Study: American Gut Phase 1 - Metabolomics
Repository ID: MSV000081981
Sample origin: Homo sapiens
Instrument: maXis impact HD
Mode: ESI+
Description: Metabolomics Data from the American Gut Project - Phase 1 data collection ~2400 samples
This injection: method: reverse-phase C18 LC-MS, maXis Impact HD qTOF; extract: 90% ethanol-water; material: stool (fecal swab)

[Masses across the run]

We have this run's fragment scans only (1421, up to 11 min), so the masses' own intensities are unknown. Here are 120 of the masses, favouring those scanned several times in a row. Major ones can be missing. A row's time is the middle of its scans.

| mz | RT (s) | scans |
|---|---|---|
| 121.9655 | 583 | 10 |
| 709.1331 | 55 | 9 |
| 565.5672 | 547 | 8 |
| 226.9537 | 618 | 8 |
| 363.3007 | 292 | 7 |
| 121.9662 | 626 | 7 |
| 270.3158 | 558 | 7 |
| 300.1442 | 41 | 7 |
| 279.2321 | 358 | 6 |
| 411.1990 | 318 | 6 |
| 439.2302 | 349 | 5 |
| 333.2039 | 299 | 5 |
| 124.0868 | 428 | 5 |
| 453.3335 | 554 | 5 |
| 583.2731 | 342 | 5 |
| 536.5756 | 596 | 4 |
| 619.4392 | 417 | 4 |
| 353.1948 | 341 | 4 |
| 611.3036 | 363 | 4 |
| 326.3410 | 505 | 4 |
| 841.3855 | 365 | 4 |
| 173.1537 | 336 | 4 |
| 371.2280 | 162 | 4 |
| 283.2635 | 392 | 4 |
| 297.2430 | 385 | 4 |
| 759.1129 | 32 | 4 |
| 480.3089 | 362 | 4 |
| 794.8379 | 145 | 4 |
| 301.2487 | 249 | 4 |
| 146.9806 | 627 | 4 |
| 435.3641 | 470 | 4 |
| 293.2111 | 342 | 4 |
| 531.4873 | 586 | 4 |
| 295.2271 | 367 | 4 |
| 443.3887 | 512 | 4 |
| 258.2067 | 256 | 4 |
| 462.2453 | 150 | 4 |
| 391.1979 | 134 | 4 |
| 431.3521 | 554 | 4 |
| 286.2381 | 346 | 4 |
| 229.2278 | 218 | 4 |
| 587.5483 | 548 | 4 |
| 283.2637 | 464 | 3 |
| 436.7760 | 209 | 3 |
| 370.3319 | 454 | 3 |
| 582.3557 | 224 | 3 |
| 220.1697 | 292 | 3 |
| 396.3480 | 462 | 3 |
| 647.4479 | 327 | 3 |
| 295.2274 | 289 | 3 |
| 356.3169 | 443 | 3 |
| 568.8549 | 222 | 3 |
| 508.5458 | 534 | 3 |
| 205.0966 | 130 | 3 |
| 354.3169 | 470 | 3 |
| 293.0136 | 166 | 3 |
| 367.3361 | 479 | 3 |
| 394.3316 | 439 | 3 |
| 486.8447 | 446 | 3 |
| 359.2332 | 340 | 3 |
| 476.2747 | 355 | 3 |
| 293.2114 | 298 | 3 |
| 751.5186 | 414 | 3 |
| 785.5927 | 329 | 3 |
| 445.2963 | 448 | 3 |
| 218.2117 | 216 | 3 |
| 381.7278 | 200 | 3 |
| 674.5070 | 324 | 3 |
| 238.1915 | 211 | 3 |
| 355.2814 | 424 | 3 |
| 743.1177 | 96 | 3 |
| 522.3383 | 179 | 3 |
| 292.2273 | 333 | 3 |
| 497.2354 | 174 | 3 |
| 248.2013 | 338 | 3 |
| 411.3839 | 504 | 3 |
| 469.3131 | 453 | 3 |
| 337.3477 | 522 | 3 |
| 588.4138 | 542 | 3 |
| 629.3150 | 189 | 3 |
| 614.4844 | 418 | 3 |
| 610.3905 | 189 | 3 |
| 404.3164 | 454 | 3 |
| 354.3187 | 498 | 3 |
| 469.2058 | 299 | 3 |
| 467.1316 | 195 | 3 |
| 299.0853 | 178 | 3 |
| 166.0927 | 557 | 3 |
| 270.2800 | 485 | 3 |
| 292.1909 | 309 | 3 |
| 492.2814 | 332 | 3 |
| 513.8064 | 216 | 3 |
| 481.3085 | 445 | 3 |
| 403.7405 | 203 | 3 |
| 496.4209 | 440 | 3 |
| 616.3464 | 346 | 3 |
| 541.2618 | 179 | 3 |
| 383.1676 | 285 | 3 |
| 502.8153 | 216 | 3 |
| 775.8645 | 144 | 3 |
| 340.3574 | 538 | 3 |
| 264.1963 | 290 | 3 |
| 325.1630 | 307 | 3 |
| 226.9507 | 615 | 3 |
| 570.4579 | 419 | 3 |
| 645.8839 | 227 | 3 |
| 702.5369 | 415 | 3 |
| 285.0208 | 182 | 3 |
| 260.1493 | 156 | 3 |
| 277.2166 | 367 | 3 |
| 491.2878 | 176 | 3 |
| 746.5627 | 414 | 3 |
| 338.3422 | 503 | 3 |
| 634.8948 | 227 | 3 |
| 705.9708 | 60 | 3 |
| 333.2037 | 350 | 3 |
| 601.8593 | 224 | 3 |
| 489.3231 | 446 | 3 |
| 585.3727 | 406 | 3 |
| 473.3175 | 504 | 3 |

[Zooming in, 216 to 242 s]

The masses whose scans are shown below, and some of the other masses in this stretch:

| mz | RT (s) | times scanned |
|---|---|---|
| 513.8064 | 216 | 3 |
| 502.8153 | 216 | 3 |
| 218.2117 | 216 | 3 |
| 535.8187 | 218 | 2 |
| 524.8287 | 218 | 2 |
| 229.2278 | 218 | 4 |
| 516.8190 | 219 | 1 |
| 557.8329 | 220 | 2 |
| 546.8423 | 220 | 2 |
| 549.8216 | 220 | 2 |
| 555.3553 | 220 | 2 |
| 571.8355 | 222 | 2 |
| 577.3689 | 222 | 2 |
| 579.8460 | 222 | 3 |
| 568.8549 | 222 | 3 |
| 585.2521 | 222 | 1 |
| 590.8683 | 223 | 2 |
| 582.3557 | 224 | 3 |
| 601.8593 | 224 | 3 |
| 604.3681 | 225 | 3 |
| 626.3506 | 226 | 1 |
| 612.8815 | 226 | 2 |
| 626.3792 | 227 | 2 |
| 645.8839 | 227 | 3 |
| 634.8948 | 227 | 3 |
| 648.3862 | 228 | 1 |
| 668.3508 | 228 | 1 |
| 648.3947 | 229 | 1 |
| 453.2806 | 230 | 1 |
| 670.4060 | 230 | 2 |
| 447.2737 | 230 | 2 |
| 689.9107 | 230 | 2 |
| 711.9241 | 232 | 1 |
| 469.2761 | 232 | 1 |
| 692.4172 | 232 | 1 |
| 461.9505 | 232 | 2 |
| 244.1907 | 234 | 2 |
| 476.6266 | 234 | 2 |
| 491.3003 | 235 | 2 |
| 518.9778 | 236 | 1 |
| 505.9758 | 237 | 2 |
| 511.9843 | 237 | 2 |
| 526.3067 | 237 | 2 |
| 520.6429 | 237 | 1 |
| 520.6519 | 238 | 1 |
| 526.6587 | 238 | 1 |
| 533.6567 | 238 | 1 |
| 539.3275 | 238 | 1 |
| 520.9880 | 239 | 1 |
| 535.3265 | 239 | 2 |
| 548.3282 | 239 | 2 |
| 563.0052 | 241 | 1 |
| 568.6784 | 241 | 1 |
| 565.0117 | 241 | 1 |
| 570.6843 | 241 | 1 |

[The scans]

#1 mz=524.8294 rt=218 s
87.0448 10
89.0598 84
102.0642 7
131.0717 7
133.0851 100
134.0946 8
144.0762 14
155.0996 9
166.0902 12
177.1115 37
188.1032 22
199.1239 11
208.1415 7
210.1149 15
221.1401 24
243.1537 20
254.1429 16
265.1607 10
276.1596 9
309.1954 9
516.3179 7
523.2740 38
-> Fragments with one fitting formula: 144.0762 C5H10N3O2+, 89.0598 C4H9O2+. Possible markers: 89.0598 (polyethylene glycol unit).

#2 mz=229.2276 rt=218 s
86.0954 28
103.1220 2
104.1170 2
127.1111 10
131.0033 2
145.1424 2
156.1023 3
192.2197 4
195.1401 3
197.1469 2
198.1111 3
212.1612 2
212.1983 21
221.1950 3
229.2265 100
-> Likely formula C13H28N2O ([M+H]+, ion C13H29N2O+). A better scan would help confirm this. (p = 0.91).
Fragment ions: 86.0954: C5H12N+; 103.1220: C5H15N2+; 127.1111: C8H15O+; 229.2265: C13H29N2O+ (precursor)

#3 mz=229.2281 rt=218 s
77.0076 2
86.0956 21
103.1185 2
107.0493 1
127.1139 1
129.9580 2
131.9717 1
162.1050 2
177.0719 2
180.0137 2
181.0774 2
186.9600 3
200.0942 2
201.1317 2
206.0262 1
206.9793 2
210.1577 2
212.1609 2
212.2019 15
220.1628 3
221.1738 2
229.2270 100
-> Likely formula C13H28N2O ([M+H]+, ion C13H29N2O+).

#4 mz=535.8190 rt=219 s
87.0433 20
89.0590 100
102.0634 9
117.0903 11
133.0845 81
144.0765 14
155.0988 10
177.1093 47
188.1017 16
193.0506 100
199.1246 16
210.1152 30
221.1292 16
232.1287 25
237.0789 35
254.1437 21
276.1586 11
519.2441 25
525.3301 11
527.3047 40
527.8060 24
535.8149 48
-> Fragments with one fitting formula: 144.0765 C5H10N3O2+, 89.0590 C4H9O2+, 87.0433 C4H7O2+. Possible markers: 89.0590 (polyethylene glycol unit).

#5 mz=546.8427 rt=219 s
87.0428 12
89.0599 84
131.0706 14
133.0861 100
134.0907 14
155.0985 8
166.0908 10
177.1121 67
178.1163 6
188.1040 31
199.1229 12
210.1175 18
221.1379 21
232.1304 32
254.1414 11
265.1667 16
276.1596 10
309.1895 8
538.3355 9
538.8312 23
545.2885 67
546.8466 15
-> Fragments with one fitting formula: 133.0861 C6H13O3+, 131.0706 C6H11O3+, 89.0599 C4H9O2+. Possible markers: 133.0861 (polyethylene glycol unit), 89.0599 (polyethylene glycol unit).

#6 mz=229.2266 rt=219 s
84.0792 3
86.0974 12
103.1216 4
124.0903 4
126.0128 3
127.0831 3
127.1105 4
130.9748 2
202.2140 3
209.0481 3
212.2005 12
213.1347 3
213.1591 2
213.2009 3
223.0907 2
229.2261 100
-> Best ion formula, uncertain: C13H29N2O+. A better scan would help confirm this.

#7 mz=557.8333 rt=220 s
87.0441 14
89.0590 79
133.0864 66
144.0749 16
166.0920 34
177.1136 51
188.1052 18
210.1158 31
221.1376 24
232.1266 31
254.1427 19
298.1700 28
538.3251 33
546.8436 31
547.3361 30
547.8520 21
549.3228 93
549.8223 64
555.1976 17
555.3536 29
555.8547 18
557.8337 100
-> Fragments with one fitting formula: 133.0864 C6H13O3+, 89.0590 C4H9O2+, 87.0441 C4H7O2+. Possible markers: 133.0864 (polyethylene glycol unit), 89.0590 (polyethylene glycol unit).

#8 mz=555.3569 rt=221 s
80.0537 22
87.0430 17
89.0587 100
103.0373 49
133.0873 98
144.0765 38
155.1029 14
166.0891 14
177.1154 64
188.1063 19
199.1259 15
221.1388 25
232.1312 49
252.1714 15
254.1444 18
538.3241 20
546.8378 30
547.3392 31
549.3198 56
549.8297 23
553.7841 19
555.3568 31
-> Fragments with one fitting formula: 144.0765 C5H10N3O2+.

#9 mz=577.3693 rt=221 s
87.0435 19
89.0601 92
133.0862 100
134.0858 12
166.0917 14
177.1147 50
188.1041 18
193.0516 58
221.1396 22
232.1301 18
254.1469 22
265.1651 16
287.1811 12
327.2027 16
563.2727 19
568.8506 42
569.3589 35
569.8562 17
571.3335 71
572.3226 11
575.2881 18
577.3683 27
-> Fragments with one fitting formula: 133.0862 C6H13O3+, 89.0601 C4H9O2+, 87.0435 C4H7O2+. Possible markers: 133.0862 (polyethylene glycol unit), 89.0601 (polyethylene glycol unit).

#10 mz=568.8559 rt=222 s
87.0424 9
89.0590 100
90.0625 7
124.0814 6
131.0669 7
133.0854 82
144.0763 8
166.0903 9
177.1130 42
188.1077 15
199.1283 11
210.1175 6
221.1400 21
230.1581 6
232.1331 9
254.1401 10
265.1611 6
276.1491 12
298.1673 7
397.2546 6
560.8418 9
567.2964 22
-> Fragments with one fitting formula: 144.0763 C5H10N3O2+, 89.0590 C4H9O2+. Possible markers: 89.0590 (polyethylene glycol unit).

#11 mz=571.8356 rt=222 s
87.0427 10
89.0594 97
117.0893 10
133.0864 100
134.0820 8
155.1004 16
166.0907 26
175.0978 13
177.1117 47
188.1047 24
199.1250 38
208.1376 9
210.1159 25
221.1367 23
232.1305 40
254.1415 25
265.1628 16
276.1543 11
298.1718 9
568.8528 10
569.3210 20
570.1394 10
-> Fragments with one fitting formula: 133.0864 C6H13O3+, 89.0594 C4H9O2+. Possible markers: 133.0864 (polyethylene glycol unit), 89.0594 (polyethylene glycol unit).

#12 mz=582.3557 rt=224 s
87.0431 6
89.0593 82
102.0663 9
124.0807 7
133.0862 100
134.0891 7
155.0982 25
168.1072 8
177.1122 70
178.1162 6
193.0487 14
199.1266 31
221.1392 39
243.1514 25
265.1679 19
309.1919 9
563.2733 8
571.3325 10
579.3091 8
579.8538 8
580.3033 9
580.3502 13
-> Fragments with one fitting formula: 133.0862 C6H13O3+, 102.0663 C3H8N3O+, 89.0593 C4H9O2+. Possible markers: 133.0862 (polyethylene glycol unit), 89.0593 (polyethylene glycol unit).

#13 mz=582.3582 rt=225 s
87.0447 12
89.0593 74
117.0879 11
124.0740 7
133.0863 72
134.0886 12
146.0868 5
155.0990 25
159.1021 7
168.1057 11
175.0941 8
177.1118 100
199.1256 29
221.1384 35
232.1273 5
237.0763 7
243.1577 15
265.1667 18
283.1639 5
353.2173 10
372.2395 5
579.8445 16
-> Fragments with one fitting formula: 159.1021 C8H15O3+, 133.0863 C6H13O3+, 89.0593 C4H9O2+. Possible markers: 133.0863 (polyethylene glycol unit), 89.0593 (polyethylene glycol unit).

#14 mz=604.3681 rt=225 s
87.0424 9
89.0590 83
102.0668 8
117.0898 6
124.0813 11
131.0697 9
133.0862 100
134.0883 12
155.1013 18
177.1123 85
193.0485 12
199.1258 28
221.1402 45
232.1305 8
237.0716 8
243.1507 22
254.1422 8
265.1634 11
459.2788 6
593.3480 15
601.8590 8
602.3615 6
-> Best ion formula, uncertain: C30H54NO11+. A better scan would help confirm this. (p = 0.89).
Fragment ions: 89.0590: C4H9O2+; 131.0697: C6H11O3+; 133.0862: C6H13O3+; 177.1123: C8H17O4+; 193.0485: C10H9O4+; 221.1402: C13H19NO2+•; 265.1634: C12H25O6+; 459.2788: C20H43O11+

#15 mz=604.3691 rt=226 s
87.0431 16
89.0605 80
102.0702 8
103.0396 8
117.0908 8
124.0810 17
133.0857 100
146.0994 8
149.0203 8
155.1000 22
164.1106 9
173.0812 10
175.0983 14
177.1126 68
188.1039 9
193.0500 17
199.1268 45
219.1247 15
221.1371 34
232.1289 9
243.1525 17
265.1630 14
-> The ion is C30H54NO11+. A better scan would help confirm this. (p = 0.94).
Fragment ions: 87.0431: C4H7O2+; 89.0605: C4H9O2+; 103.0396: C4H7O3+; 117.0908: C6H13O2+; 133.0857: C6H13O3+; 173.0812: C8H13O4+; 175.0983: C11H13NO+•; 177.1126: C8H17O4+; 193.0500: C10H9O4+; 219.1247: C13H17NO2+•

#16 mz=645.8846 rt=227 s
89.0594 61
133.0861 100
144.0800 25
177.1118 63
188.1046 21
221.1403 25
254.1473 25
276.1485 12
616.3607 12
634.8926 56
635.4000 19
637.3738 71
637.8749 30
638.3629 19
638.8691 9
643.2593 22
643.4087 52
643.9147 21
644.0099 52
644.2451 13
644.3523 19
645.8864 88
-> Fragments with one fitting formula: 144.0800 C10H10N+, 133.0861 C6H13O3+, 89.0594 C4H9O2+. Possible markers: 133.0861 (polyethylene glycol unit), 89.0594 (polyethylene glycol unit).

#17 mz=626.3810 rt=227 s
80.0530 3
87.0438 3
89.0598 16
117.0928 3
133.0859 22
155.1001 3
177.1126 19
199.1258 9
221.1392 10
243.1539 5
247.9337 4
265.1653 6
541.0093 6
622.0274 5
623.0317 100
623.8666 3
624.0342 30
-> Fragments with one fitting formula: 133.0859 C6H13O3+, 89.0598 C4H9O2+. Possible markers: 133.0859 (polyethylene glycol unit), 89.0598 (polyethylene glycol unit).

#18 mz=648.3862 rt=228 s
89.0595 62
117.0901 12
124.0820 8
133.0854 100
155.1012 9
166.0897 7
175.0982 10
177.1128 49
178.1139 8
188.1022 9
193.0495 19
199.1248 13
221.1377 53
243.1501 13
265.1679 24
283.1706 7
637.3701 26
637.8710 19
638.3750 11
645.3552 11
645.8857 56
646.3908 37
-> Fragments with one fitting formula: 89.0595 C4H9O2+. Possible markers: 89.0595 (polyethylene glycol unit).

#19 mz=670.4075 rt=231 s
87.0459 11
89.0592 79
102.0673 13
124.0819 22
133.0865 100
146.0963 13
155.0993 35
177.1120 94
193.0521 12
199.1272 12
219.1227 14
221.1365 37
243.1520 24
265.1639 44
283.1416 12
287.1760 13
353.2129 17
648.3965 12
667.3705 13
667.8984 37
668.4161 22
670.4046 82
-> Fragments with one fitting formula: 146.0963 C10H12N+, 89.0592 C4H9O2+. Possible markers: 89.0592 (polyethylene glycol unit).

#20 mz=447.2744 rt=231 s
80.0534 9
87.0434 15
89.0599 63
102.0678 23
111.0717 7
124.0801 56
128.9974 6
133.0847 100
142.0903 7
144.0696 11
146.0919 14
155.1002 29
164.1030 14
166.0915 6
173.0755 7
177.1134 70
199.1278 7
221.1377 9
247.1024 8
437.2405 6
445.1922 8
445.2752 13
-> Best ion formula, uncertain: C26H39O6+. Another ion of the same compound would help confirm this.

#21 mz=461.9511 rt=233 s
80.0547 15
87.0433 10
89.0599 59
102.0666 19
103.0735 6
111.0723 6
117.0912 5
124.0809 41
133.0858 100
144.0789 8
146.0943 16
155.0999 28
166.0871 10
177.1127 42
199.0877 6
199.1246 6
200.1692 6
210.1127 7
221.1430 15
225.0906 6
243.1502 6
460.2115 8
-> Fragments with one fitting formula: 133.0858 C6H13O3+, 117.0912 C6H13O2+, 89.0599 C4H9O2+. Possible markers: 133.0858 (polyethylene glycol unit), 89.0599 (polyethylene glycol unit).

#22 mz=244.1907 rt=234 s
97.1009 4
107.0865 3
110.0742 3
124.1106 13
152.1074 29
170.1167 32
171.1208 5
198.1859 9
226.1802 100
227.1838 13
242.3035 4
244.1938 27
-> Tentatively N-Undecanoylglycine, CCCCCCCCCCC(=O)NCC(=O)O or a related isomer (C13H25NO3, [M+H]+). A better scan would help confirm this. (p = 0.54).
Possible structures for C13H25NO3 [M+H]+ (probability): N-Undecanoylglycine, CCCCCCCCCCC(=O)NCC(=O)O: 48%; other: 52%
Fragment ions: 170.1167: C9H16NO2+ (loss of C4H10O); 198.1859: C12H24NO+ (loss of CH2O2); 226.1802: C13H24NO2+ (loss of H2O)

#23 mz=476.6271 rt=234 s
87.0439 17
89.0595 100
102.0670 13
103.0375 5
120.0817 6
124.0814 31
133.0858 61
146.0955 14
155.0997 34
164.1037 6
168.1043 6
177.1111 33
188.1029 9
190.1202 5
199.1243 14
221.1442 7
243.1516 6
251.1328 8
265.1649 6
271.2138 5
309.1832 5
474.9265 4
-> Fragments with one fitting formula: 133.0858 C6H13O3+, 89.0595 C4H9O2+, 87.0439 C4H7O2+. Possible markers: 133.0858 (polyethylene glycol unit), 89.0595 (polyethylene glycol unit).

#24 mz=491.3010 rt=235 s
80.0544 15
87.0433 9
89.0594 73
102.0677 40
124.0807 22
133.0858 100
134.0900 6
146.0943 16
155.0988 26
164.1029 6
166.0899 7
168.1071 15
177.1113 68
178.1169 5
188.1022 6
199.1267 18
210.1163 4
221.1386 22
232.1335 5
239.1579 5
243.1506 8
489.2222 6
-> Best ion formula, uncertain: C28H43O7+. Another ion of the same compound would help confirm this. (p = 0.54).
Fragment ions: 87.0433: C4H7O2+

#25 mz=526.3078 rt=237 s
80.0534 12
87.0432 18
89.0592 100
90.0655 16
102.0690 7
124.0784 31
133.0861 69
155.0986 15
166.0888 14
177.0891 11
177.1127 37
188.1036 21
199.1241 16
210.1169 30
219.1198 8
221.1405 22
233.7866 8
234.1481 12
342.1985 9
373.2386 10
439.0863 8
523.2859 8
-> Fragments with one fitting formula: 133.0861 C6H13O3+, 89.0592 C4H9O2+. Possible markers: 133.0861 (polyethylene glycol unit), 89.0592 (polyethylene glycol unit).

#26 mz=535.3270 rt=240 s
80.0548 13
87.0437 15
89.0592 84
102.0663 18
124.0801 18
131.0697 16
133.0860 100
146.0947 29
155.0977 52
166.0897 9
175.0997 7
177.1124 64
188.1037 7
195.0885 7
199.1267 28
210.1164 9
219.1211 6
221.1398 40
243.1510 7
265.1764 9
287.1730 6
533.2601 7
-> Best ion formula, uncertain: C30H47O8+. A better scan would help confirm this. (p = 0.76).
Fragment ions: 87.0437: C4H7O2+; 131.0697: C6H11O3+

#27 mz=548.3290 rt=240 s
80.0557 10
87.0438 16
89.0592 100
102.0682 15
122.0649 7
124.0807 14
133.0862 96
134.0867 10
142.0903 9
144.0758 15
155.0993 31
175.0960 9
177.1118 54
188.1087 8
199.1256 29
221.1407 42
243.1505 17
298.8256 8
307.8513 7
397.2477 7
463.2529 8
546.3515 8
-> Fragments with one fitting formula: 133.0862 C6H13O3+, 89.0592 C4H9O2+, 87.0438 C4H7O2+. Possible markers: 133.0862 (polyethylene glycol unit), 89.0592 (polyethylene glycol unit).

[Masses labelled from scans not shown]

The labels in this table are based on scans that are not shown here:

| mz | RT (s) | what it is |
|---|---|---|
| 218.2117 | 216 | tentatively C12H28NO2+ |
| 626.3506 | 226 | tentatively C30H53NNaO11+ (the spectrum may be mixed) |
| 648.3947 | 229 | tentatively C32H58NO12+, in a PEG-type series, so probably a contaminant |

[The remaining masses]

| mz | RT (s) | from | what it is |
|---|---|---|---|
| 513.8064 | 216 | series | likely a PEG-type polymer or detergent, one of a series with steps of C2H4O |
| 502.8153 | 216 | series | likely a PEG-type polymer or detergent, one of a series with steps of C2H4O |
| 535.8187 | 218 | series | likely a PEG-type polymer or detergent, one of a series with steps of C2H4O |
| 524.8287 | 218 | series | likely a PEG-type polymer or detergent, one of a series with steps of C2H4O |
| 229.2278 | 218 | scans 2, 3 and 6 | probably C13H28N2O [M+H]+ |
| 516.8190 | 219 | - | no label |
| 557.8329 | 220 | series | likely a PEG-type polymer or detergent, one of a series with steps of C2H4O |
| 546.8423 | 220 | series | likely a PEG-type polymer or detergent, one of a series with steps of C2H4O |
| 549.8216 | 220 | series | likely a PEG-type polymer or detergent, one of a series with steps of C2H4O |
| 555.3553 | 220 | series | likely a PEG-type polymer or detergent, one of a series with steps of C2H4O |
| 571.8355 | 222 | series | likely a PEG-type polymer or detergent, one of a series with steps of C2H4O |
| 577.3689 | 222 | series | likely a PEG-type polymer or detergent, one of a series with steps of C2H4O |
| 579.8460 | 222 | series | likely a PEG-type polymer or detergent, one of a series with steps of C2H4O |
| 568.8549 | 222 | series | likely a PEG-type polymer or detergent, one of a series with steps of C2H4O |
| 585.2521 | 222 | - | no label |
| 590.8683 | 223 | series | likely a PEG-type polymer or detergent, one of a series with steps of C2H4O |
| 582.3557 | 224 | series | likely a PEG-type polymer or detergent, one of a series with steps of C2H4O |
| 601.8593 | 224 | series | likely a PEG-type polymer or detergent, one of a series with steps of C2H4O |
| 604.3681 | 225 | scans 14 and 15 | tentatively C30H54NO11+, in a PEG-type series, so probably a contaminant |
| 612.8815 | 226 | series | likely a PEG-type polymer or detergent, one of a series with steps of C2H4O |
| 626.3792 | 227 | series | likely a PEG-type polymer or detergent, one of a series with steps of C2H4O |
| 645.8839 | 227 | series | likely a PEG-type polymer or detergent, one of a series with steps of C2H4O |
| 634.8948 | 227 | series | likely a PEG-type polymer or detergent, one of a series with steps of C2H4O |
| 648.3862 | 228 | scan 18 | no label |
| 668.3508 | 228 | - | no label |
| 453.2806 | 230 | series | likely a PEG-type polymer or detergent, one of a series with steps of C2H4O |
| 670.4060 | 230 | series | likely a PEG-type polymer or detergent, one of a series with steps of C2H4O |
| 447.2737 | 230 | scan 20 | tentatively C26H39O6+, in a PEG-type series, so probably a contaminant |
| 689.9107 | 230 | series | likely a PEG-type polymer or detergent, one of a series with steps of C2H4O |
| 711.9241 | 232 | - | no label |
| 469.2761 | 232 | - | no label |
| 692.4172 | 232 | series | likely a PEG-type polymer or detergent, one of a series with steps of C2H4O |
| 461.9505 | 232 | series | likely a PEG-type polymer or detergent, one of a series with steps of C2H4O |
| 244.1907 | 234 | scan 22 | tentatively N-Undecanoylglycine or an isomer, C13H25NO3 [M+H]+ |
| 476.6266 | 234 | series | likely a PEG-type polymer or detergent, one of a series with steps of C2H4O |
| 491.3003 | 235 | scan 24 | tentatively C28H43O7+, in a PEG-type series, so probably a contaminant |
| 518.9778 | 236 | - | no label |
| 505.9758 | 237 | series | likely a PEG-type polymer or detergent, one of a series with steps of C2H4O |
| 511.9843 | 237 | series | likely a PEG-type polymer or detergent, one of a series with steps of C2H4O |
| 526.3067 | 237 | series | likely a PEG-type polymer or detergent, one of a series with steps of C2H4O |
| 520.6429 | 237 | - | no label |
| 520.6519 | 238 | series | likely a PEG-type polymer or detergent, one of a series with steps of C2H4O |
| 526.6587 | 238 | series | likely a PEG-type polymer or detergent, one of a series with steps of C2H4O |
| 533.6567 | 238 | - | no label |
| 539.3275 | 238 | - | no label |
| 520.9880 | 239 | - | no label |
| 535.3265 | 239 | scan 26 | tentatively C30H47O8+, in a PEG-type series, so probably a contaminant |
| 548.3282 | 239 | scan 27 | no label |
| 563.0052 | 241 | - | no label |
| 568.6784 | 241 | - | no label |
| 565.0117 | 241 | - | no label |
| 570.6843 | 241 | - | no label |